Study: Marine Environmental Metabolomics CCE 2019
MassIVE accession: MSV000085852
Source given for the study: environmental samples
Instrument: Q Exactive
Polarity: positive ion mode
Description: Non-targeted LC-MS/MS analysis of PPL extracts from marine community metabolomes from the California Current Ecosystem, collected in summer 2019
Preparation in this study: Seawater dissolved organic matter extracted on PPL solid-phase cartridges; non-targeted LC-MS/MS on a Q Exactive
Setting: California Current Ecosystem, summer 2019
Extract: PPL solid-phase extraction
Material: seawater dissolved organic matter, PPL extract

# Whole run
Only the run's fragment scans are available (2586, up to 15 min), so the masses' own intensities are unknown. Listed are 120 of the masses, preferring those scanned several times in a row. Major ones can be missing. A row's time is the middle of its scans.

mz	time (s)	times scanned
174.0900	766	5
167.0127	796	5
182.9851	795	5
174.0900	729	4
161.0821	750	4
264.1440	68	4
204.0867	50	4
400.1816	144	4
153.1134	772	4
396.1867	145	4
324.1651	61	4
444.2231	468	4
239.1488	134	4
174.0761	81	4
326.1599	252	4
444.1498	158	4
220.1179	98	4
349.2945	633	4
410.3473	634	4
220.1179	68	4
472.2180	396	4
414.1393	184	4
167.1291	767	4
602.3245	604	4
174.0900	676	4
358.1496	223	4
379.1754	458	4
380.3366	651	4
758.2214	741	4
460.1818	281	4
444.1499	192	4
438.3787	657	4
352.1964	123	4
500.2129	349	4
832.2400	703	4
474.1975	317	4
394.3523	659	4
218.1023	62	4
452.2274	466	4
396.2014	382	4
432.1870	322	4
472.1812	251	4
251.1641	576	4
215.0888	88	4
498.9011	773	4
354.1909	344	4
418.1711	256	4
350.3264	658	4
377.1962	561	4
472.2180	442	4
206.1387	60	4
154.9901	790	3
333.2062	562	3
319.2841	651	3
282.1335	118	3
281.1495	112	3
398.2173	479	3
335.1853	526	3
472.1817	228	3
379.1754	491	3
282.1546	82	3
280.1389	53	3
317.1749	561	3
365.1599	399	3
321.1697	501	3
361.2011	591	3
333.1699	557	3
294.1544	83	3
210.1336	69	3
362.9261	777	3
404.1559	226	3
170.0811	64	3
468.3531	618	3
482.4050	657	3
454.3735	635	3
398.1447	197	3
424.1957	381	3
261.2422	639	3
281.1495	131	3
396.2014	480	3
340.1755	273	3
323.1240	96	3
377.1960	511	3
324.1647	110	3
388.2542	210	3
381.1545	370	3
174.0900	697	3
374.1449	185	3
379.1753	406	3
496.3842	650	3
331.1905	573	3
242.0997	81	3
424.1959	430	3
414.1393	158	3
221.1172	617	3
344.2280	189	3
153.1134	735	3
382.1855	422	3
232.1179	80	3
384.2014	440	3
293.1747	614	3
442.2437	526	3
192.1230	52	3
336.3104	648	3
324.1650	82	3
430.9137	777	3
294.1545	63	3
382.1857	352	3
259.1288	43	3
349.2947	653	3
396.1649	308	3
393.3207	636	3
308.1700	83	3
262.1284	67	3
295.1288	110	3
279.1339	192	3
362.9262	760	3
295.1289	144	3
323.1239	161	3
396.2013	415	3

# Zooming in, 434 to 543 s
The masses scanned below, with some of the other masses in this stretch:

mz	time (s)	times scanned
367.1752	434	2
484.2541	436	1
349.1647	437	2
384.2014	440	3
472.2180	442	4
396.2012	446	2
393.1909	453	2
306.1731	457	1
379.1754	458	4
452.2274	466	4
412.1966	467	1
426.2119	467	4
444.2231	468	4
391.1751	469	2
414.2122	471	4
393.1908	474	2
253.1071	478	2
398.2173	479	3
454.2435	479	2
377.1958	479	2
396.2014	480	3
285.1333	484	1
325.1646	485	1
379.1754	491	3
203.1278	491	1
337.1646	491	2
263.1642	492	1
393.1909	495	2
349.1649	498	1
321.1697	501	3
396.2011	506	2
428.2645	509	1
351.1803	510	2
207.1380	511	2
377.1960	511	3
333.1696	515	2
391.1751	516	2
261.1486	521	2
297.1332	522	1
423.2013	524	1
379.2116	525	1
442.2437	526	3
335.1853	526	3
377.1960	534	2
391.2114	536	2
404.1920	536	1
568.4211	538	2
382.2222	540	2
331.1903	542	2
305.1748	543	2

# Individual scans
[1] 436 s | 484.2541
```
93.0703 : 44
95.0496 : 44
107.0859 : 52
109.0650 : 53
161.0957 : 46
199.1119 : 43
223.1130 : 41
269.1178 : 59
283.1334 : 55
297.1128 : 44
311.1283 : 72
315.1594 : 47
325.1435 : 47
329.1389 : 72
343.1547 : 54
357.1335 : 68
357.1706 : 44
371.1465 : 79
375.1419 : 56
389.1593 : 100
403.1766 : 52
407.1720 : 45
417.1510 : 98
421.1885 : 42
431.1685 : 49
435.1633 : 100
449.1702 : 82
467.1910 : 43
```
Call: The ion is C24H38NO9+. A better scan would help confirm this. Some main peaks are unassigned, so the spectrum may be mixed.

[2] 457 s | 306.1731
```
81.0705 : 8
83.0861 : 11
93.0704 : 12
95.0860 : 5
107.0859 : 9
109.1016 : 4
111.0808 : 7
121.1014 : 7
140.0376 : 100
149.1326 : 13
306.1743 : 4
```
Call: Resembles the [M+H]+ spectrum of FA 11:1 amide of taurine (m/z 292.1577); the precursor differs by +CH2. (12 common, 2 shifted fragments) Likely C14H27NO4S, observed as [M+H]+. Most simply one more CH2 (methylated form or homolog), position undetermined. The scaffold is a hypothesis.
Assigned peaks: 306.1743 precursor; 149.1326 C11H17+; 140.0376 C3H10NO3S+; 121.1014 C9H13+; 111.0808 C7H11O+; 109.1016 C8H13+; 107.0859 C8H11+; 95.0860 C7H11+; 93.0704 C7H9+; 83.0861 C6H11+; 81.0705 C6H9+

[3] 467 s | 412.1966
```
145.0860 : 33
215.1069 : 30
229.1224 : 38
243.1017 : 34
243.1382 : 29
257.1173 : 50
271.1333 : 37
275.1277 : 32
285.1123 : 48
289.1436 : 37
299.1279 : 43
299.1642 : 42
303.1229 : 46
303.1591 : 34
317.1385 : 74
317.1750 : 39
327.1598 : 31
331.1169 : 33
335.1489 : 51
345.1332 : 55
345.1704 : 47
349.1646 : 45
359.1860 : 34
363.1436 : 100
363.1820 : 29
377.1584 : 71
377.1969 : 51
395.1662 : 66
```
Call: Likely formula C20H26O8 ([M+NH4]+, ion C20H30NO8+).
Assigned peaks: 363.1436 C19H23O7+; 349.1646 C19H25O6+ (CH5NO2 lost); 345.1332 C19H21O6+; 335.1489 C18H23O6+ (C2H7NO2 lost); 317.1750 C19H25O4+ (CH5NO4 lost); 317.1385 C18H21O5+; 303.1591 C18H23O4+; 303.1229 C17H19O5+; 299.1642 C19H23O3+; 299.1279 C18H19O4+; 289.1436 C17H21O4+; 285.1123 C17H17O4+; 275.1277 C16H19O4+; 271.1333 C17H19O3+; 243.1382 C16H19O2+; 229.1224 C15H17O2+; 215.1069 C14H15O2+; 145.0860 C7H13O3+

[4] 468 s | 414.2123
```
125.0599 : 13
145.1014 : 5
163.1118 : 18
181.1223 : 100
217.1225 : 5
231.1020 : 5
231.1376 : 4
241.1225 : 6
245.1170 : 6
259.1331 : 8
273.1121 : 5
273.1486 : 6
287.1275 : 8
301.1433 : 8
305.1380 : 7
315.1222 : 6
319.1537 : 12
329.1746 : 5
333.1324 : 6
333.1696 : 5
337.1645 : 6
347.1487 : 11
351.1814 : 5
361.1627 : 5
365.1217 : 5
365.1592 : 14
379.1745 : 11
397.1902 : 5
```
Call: Likely formula C20H28O8 ([M+NH4]+, ion C20H32NO8+).
Assigned peaks: 365.1592 C19H25O7+; 351.1814 C19H27O6+ (CH5NO2 lost); 347.1487 C19H23O6+; 337.1645 C18H25O6+ (C2H7NO2 lost); 333.1696 C19H25O5+; 319.1537 C18H23O5+; 301.1433 C18H21O4+; 287.1275 C17H19O4+; 273.1486 C17H21O3+; 231.1376 C15H19O2+; 217.1225 C14H17O2+; 181.1223 C11H17O2+; 163.1118 C11H15O+; 145.1014 C11H13+; 125.0599 C7H9O2+

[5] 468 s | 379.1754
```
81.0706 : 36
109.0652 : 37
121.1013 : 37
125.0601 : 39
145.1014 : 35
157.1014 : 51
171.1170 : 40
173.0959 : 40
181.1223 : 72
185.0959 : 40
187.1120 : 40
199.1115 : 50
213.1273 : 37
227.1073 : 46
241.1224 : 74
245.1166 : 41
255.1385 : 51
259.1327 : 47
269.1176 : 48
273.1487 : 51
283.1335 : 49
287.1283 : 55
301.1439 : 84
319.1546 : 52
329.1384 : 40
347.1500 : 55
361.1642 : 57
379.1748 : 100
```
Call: The ion is C20H27O7+.
Assigned peaks: 379.1748 precursor; 361.1642 C20H25O6+ (H2O lost); 347.1500 C19H23O6+ (CH4O lost); 329.1384 C19H21O5+; 319.1546 C18H23O5+ (C2H4O2 lost); 301.1439 C18H21O4+ (C2H6O3 lost); 287.1283 C17H19O4+ (C3H8O3 lost); 283.1335 C18H19O3+; 273.1487 C17H21O3+; 269.1176 C17H17O3+; 259.1327 C16H19O3+; 255.1385 C17H19O2+; 241.1224 C16H17O2+; 227.1073 C15H15O2+; 213.1273 C15H17O+; 199.1115 C14H15O+; 187.1120 C13H15O+; 185.0959 C13H13O+; 181.1223 C11H17O2+; 173.0959 C12H13O+; 171.1170 C13H15+; 157.1014 C12H13+; 145.1014 C11H13+; 125.0601 C7H9O2+; 121.1013 C9H13+; 109.0652 C7H9O+; 81.0706 C6H9+

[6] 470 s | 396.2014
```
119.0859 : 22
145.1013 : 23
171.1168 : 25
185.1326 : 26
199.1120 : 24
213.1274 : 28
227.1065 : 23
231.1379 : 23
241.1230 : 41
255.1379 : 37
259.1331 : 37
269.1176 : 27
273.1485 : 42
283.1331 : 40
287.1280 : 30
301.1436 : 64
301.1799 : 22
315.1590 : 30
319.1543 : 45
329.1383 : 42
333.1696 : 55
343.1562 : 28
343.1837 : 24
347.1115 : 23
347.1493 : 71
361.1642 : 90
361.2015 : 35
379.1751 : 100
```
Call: Likely formula C20H26O7 ([M+NH4]+, ion C20H30NO7+).
Assigned peaks: 379.1751 C20H27O7+ (NH3 lost); 361.1642 C20H25O6+ (H2O + NH3 lost); 347.1493 C19H23O6+; 333.1696 C19H25O5+ (CH5NO2 lost); 329.1383 C19H21O5+; 319.1543 C18H23O5+ (C2H7NO2 lost); 315.1590 C19H23O4+; 301.1799 C19H25O3+ (CH5NO4 lost); 301.1436 C18H21O4+; 287.1280 C17H19O4+; 283.1331 C18H19O3+; 273.1485 C17H21O3+; 269.1176 C17H17O3+; 259.1331 C16H19O3+; 255.1379 C17H19O2+; 231.1379 C15H19O2+; 213.1274 C15H17O+; 199.1120 C14H15O+; 185.1326 C14H17+; 171.1168 C13H15+; 145.1013 C11H13+; 119.0859 C9H11+

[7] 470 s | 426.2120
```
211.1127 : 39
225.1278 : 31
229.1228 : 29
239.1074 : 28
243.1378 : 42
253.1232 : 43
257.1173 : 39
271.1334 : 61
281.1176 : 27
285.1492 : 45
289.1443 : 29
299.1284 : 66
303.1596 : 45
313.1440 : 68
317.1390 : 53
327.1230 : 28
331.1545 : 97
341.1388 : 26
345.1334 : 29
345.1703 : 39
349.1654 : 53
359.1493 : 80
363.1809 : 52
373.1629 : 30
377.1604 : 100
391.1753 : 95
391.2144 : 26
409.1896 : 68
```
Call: Likely formula C21H28O8 ([M+NH4]+, ion C21H32NO8+).
Assigned peaks: 391.1753 C21H27O7+ (H2O + NH3 lost); 377.1604 C20H25O7+; 363.1809 C20H27O6+ (CH5NO2 lost); 359.1493 C20H23O6+; 349.1654 C19H25O6+ (C2H7NO2 lost); 345.1703 C20H25O5+; 345.1334 C19H21O6+; 341.1388 C20H21O5+; 331.1545 C19H23O5+; 327.1230 C19H19O5+; 317.1390 C18H21O5+; 313.1440 C19H21O4+; 303.1596 C18H23O4+; 299.1284 C18H19O4+; 289.1443 C17H21O4+; 285.1492 C18H21O3+; 281.1176 C18H17O3+; 243.1378 C16H19O2+; 229.1228 C15H17O2+; 225.1278 C16H17O+; 211.1127 C15H15O+

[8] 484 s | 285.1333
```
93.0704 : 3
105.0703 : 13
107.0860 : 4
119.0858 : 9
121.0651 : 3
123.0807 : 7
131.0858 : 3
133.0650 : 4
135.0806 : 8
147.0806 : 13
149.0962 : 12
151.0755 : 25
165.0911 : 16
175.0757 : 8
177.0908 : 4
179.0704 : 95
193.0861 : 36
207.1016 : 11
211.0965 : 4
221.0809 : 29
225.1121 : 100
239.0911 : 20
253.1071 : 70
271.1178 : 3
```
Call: Likely formula C14H20O6 ([M+H]+, ion C14H21O6+).
Assigned peaks: 253.1071 C13H17O5+ (CH4O lost); 239.0911 C12H15O5+ (C2H6O lost); 225.1121 C12H17O4+ (C2H4O2 lost); 221.0809 C12H13O4+; 207.1016 C12H15O3+ (C2H6O3 lost); 193.0861 C11H13O3+ (C3H8O3 lost); 179.0704 C10H11O3+; 175.0757 C11H11O2+; 165.0911 C10H13O2+; 151.0755 C9H11O2+; 149.0962 C10H13O+; 147.0806 C10H11O+; 135.0806 C9H11O+; 133.0650 C9H9O+; 123.0807 C8H11O+; 119.0858 C9H11+; 105.0703 C8H9+

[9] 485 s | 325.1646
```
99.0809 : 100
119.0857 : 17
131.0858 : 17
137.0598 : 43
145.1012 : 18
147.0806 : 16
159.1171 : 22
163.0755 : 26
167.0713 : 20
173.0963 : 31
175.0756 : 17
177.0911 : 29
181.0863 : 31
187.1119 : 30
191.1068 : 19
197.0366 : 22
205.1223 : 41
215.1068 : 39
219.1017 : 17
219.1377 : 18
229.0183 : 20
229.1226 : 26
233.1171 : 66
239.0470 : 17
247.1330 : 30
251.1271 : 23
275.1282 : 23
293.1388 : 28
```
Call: Likely formula C17H24O6 ([M+H]+, ion C17H25O6+).
Assigned peaks: 293.1388 C16H21O5+ (CH4O lost); 275.1282 C16H19O4+; 247.1330 C15H19O3+ (C2H6O3 lost); 233.1171 C14H17O3+ (C3H8O3 lost); 229.1226 C15H17O2+; 219.1377 C14H19O2+; 219.1017 C13H15O3+; 215.1068 C14H15O2+; 205.1223 C13H17O2+; 191.1068 C12H15O2+; 187.1119 C13H15O+; 181.0863 C10H13O3+; 177.0911 C11H13O2+; 175.0756 C11H11O2+; 173.0963 C12H13O+; 167.0713 C9H11O3+; 163.0755 C10H11O2+; 159.1171 C12H15+; 147.0806 C10H11O+; 145.1012 C11H13+; 137.0598 C8H9O2+; 131.0858 C10H11+; 119.0857 C9H11+; 99.0809 C6H11O+

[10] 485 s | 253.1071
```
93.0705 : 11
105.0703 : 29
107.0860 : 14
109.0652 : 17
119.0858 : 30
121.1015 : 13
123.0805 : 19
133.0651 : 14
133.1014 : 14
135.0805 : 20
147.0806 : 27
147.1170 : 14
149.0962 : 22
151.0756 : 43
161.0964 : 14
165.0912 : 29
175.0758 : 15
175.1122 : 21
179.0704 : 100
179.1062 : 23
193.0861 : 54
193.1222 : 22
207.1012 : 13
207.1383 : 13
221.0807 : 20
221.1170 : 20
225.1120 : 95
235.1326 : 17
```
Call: The ion is C13H17O5+.
Assigned peaks: 225.1120 C12H17O4+ (CO lost); 221.0807 C12H13O4+ (CH4O lost); 207.1012 C12H15O3+ (CH2O2 lost); 193.0861 C11H13O3+ (C2H4O2 lost); 179.1062 C11H15O2+ (C2H2O3 lost); 179.0704 C10H11O3+ (C3H6O2 lost); 175.1122 C12H15O+ (CH2O4 lost); 175.0758 C11H11O2+ (C2H6O3 lost); 165.0912 C10H13O2+ (C3H4O3 lost); 161.0964 C11H13O+ (C2H4O4 lost); 151.0756 C9H11O2+; 149.0962 C10H13O+; 147.1170 C11H15+; 147.0806 C10H11O+; 135.0805 C9H11O+; 133.1014 C10H13+; 133.0651 C9H9O+; 123.0805 C8H11O+; 121.1015 C9H13+; 119.0858 C9H11+; 109.0652 C7H9O+; 107.0860 C8H11+; 105.0703 C8H9+; 93.0705 C7H9+

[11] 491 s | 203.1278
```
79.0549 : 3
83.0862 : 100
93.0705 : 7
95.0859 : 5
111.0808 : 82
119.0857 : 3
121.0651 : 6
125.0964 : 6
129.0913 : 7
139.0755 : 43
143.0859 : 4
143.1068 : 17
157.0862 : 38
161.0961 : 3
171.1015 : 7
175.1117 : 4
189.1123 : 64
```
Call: Likely formula C10H18O4 ([M+H]+, ion C10H19O4+). Class: Fatty Acyls.
Assigned peaks: 189.1123 C9H17O4+ (CH2 lost); 171.1015 C9H15O3+ (CH4O lost); 157.0862 C8H13O3+ (C2H6O lost); 143.1068 C8H15O2+ (C2H4O2 lost); 139.0755 C8H11O2+; 129.0913 C7H13O2+ (C3H6O2 lost); 125.0964 C8H13O+ (C2H6O3 lost); 121.0651 C8H9O+; 111.0808 C7H11O+ (C3H8O3 lost); 95.0859 C7H11+; 93.0705 C7H9+; 83.0862 C6H11+
Structure candidates for C10H18O4 [M+H]+, most likely first: 8-ethoxy-8-oxooctanoic acid, CCOC(=O)CCCCCCC(=O)O: 0.18; Dimethyl suberate, COC(=O)CCCCCCC(=O)OC: 0.13; Sebacic acid, O=C(O)CCCCCCCCC(=O)O: 0.09; COC(=O)CCCCCCCC(=O)O: 0.08; not listed: 0.52

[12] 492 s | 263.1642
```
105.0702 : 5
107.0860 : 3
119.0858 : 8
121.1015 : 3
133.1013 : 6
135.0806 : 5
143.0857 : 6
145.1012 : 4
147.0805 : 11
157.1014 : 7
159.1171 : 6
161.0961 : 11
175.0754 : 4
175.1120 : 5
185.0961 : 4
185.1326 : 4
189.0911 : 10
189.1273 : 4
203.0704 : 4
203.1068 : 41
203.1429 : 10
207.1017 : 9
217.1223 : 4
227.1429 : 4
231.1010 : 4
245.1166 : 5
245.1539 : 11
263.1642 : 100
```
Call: The ion is C16H23O3+.
Assigned peaks: 263.1642 precursor; 245.1539 C16H21O2+ (H2O lost); 227.1429 C16H19O+ (2 H2O lost); 217.1223 C14H17O2+ (C2H6O lost); 207.1017 C12H15O3+ (C4H8 lost); 203.1429 C14H19O+ (C2H4O2 lost); 203.1068 C13H15O2+ (C3H8O lost); 189.1273 C13H17O+ (C3H6O2 lost); 189.0911 C12H13O2+ (C4H10O lost); 185.1326 C14H17+ (C2H6O3 lost); 185.0961 C13H13O+; 175.1120 C12H15O+ (C4H8O2 lost); 175.0754 C11H11O2+ (C5H12O lost); 161.0961 C11H13O+; 159.1171 C12H15+; 157.1014 C12H13+; 147.0805 C10H11O+; 145.1012 C11H13+; 143.0857 C11H11+; 135.0806 C9H11O+; 133.1013 C10H13+; 121.1015 C9H13+; 119.0858 C9H11+; 107.0860 C8H11+; 105.0702 C8H9+

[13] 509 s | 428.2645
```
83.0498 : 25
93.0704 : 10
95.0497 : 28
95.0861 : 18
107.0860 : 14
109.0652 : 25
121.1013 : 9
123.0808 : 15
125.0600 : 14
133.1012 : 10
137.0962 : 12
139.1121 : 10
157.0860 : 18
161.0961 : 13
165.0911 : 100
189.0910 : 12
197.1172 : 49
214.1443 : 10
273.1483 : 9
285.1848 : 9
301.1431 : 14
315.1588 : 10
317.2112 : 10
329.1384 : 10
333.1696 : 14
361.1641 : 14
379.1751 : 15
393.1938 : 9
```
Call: The ion is C22H38NO7+.
Assigned peaks: 333.1696 C19H25O5+; 317.2112 C20H29O3+; 315.1588 C19H23O4+; 285.1848 C19H25O2+; 214.1443 C11H20NO3+; 197.1172 C11H17O3+; 189.0910 C12H13O2+; 165.0911 C10H13O2+; 161.0961 C11H13O+; 157.0860 C8H13O3+; 139.1121 C9H15O+; 137.0962 C9H13O+; 133.1012 C10H13+; 125.0600 C7H9O2+; 123.0808 C8H11O+; 121.1013 C9H13+; 109.0652 C7H9O+; 107.0860 C8H11+; 95.0861 C7H11+; 95.0497 C6H7O+; 93.0704 C7H9+; 83.0498 C5H7O+

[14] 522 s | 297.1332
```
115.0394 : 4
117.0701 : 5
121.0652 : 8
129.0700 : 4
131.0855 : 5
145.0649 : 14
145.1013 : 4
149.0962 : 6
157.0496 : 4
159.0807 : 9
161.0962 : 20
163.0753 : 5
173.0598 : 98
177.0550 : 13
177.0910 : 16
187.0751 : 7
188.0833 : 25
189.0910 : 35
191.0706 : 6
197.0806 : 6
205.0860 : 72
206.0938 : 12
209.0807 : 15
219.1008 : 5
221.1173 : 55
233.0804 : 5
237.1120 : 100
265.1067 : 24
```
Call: Likely formula C15H20O6 ([M+H]+, ion C15H21O6+).
Assigned peaks: 237.1120 C13H17O4+ (C2H4O2 lost); 221.1173 C13H17O3+ (C2H4O3 lost); 209.0807 C11H13O4+ (C4H8O2 lost); 206.0938 C12H14O3+•; 205.0860 C12H13O3+ (C3H8O3 lost); 197.0806 C10H13O4+; 191.0706 C11H11O3+; 189.0910 C12H13O2+; 188.0833 C12H12O2+•; 187.0751 C12H11O2+; 177.0910 C11H13O2+; 177.0550 C10H9O3+; 163.0753 C10H11O2+; 161.0962 C11H13O+; 159.0807 C11H11O+; 157.0496 C7H9O4+; 149.0962 C10H13O+; 145.1013 C11H13+; 145.0649 C10H9O+; 131.0855 C10H11+; 129.0700 C10H9+; 121.0652 C8H9O+; 117.0701 C9H9+; 115.0394 C5H7O3+

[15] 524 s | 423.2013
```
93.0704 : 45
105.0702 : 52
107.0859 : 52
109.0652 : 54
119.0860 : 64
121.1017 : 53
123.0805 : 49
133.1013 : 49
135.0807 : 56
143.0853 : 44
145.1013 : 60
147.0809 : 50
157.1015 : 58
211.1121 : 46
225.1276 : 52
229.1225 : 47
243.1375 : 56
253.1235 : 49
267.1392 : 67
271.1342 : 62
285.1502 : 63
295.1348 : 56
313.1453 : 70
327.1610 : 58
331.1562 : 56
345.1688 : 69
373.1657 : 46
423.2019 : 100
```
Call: Likely formula C22H30O8 ([M+H]+, ion C22H31O8+).
Assigned peaks: 423.2019 precursor; 373.1657 C21H25O6+; 327.1610 C20H23O4+; 313.1453 C19H21O4+; 285.1502 C18H21O3+; 271.1342 C17H19O3+; 229.1225 C15H17O2+; 225.1276 C16H17O+; 211.1121 C15H15O+; 157.1015 C12H13+; 147.0809 C10H11O+; 145.1013 C11H13+; 143.0853 C11H11+; 135.0807 C9H11O+; 133.1013 C10H13+; 123.0805 C8H11O+; 121.1017 C9H13+; 119.0860 C9H11+; 109.0652 C7H9O+; 107.0859 C8H11+; 105.0702 C8H9+; 93.0704 C7H9+

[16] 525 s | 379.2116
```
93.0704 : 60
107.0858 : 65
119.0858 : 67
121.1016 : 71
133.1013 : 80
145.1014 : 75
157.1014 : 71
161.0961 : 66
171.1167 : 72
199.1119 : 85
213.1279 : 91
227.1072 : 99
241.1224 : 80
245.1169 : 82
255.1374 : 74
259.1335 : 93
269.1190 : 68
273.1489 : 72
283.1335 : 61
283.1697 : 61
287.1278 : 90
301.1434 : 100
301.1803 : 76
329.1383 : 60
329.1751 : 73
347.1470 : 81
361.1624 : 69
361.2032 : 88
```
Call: Likely formula C21H30O6 ([M+H]+, ion C21H31O6+).
Assigned peaks: 329.1751 C20H25O4+; 301.1803 C19H25O3+ (C2H6O3 lost); 301.1434 C18H21O4+; 283.1697 C19H23O2+; 283.1335 C18H19O3+; 273.1489 C17H21O3+; 259.1335 C16H19O3+; 245.1169 C15H17O3+; 213.1279 C15H17O+; 199.1119 C14H15O+; 171.1167 C13H15+; 161.0961 C11H13O+; 157.1014 C12H13+; 145.1014 C11H13+; 133.1013 C10H13+; 121.1016 C9H13+; 119.0858 C9H11+; 107.0858 C8H11+; 93.0704 C7H9+

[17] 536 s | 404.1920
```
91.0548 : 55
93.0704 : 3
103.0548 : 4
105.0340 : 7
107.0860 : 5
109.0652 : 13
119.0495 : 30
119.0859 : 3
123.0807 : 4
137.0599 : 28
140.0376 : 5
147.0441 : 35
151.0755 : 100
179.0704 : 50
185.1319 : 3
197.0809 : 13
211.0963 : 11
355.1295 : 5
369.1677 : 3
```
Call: Likely formula C18H26O9 ([M+NH4]+, ion C18H30NO9+).
Assigned peaks: 211.0963 C11H15O4+; 197.0809 C10H13O4+; 179.0704 C10H11O3+; 151.0755 C9H11O2+; 147.0441 C9H7O2+; 137.0599 C8H9O2+; 119.0495 C8H7O+; 109.0652 C7H9O+; 107.0860 C8H11+; 105.0340 C7H5O+; 91.0548 C7H7+

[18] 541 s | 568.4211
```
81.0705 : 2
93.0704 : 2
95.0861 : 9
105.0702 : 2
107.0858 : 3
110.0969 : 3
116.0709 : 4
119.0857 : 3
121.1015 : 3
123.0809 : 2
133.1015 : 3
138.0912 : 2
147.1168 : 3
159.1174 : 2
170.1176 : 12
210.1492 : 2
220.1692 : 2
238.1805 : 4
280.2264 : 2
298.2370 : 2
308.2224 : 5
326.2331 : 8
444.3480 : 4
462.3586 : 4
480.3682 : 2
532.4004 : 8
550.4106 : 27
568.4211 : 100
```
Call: The ion is C32H58NO7+.
Assigned peaks: 568.4211 precursor; 550.4106 C32H56NO6+ (H2O lost); 532.4004 C32H54NO5+ (2 H2O lost); 480.3682 C28H50NO5+ (C4H8O2 lost); 462.3586 C28H48NO4+; 326.2331 C18H32NO4+; 308.2224 C18H30NO3+; 238.1805 C14H24NO2+; 210.1492 C12H20NO2+; 170.1176 C9H16NO2+; 159.1174 C12H15+; 147.1168 C11H15+; 138.0912 C8H12NO+; 133.1015 C10H13+; 123.0809 C8H11O+; 121.1015 C9H13+; 119.0857 C9H11+; 116.0709 C5H10NO2+; 110.0969 C7H12N+; 107.0858 C8H11+; 105.0702 C8H9+; 95.0861 C7H11+; 93.0704 C7H9+; 81.0705 C6H9+

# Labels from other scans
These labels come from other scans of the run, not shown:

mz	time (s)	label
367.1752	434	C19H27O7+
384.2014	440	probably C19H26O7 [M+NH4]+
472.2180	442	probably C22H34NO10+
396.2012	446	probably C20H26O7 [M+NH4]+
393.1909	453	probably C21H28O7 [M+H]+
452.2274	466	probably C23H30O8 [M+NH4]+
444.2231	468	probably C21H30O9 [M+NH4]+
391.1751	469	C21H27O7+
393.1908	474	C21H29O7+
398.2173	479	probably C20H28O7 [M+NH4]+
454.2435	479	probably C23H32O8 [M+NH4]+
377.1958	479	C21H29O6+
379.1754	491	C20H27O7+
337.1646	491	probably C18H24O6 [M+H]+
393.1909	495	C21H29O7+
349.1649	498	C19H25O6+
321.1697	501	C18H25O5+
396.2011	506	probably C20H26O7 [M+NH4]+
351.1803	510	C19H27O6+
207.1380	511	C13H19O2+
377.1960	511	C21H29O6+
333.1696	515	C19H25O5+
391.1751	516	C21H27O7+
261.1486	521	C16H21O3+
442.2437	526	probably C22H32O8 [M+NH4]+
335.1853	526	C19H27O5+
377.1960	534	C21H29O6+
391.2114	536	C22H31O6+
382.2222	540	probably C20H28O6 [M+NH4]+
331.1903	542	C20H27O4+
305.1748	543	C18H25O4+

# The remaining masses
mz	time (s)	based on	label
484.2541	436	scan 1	probably C24H38NO9+ (the spectrum may be mixed)
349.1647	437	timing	probably [M+H-H2O]+ of the molecule that gives 384.2014 (C19H26O7)
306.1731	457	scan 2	probably C14H27NO4S [M+H]+
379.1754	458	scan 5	C20H27O7+
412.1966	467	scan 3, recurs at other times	probably C20H26O8 [M+NH4]+ (perhaps background, or a peak's tail)
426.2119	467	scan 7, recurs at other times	probably C21H28O8 [M+NH4]+ (perhaps background, or a peak's tail)
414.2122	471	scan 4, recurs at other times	probably C20H28O8 [M+NH4]+ (perhaps background, or a peak's tail)
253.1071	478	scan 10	C13H17O5+
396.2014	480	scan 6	probably C20H26O7 [M+NH4]+
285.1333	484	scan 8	probably C14H20O6 [M+H]+
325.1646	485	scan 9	probably C17H24O6 [M+H]+
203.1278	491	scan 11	probably C10H18O4 [M+H]+
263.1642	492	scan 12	C16H23O3+
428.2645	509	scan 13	C22H38NO7+
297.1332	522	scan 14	probably C15H20O6 [M+H]+
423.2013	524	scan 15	probably C22H30O8 [M+H]+
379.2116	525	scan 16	probably C21H30O6 [M+H]+
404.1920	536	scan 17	probably C18H26O9 [M+NH4]+
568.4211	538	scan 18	C32H58NO7+

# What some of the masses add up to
- At 440 s, 2 masses probably come from one molecule, C19H26O7: 384.2014 [M+NH4]+ and 349.1647 [M+H-H2O]+.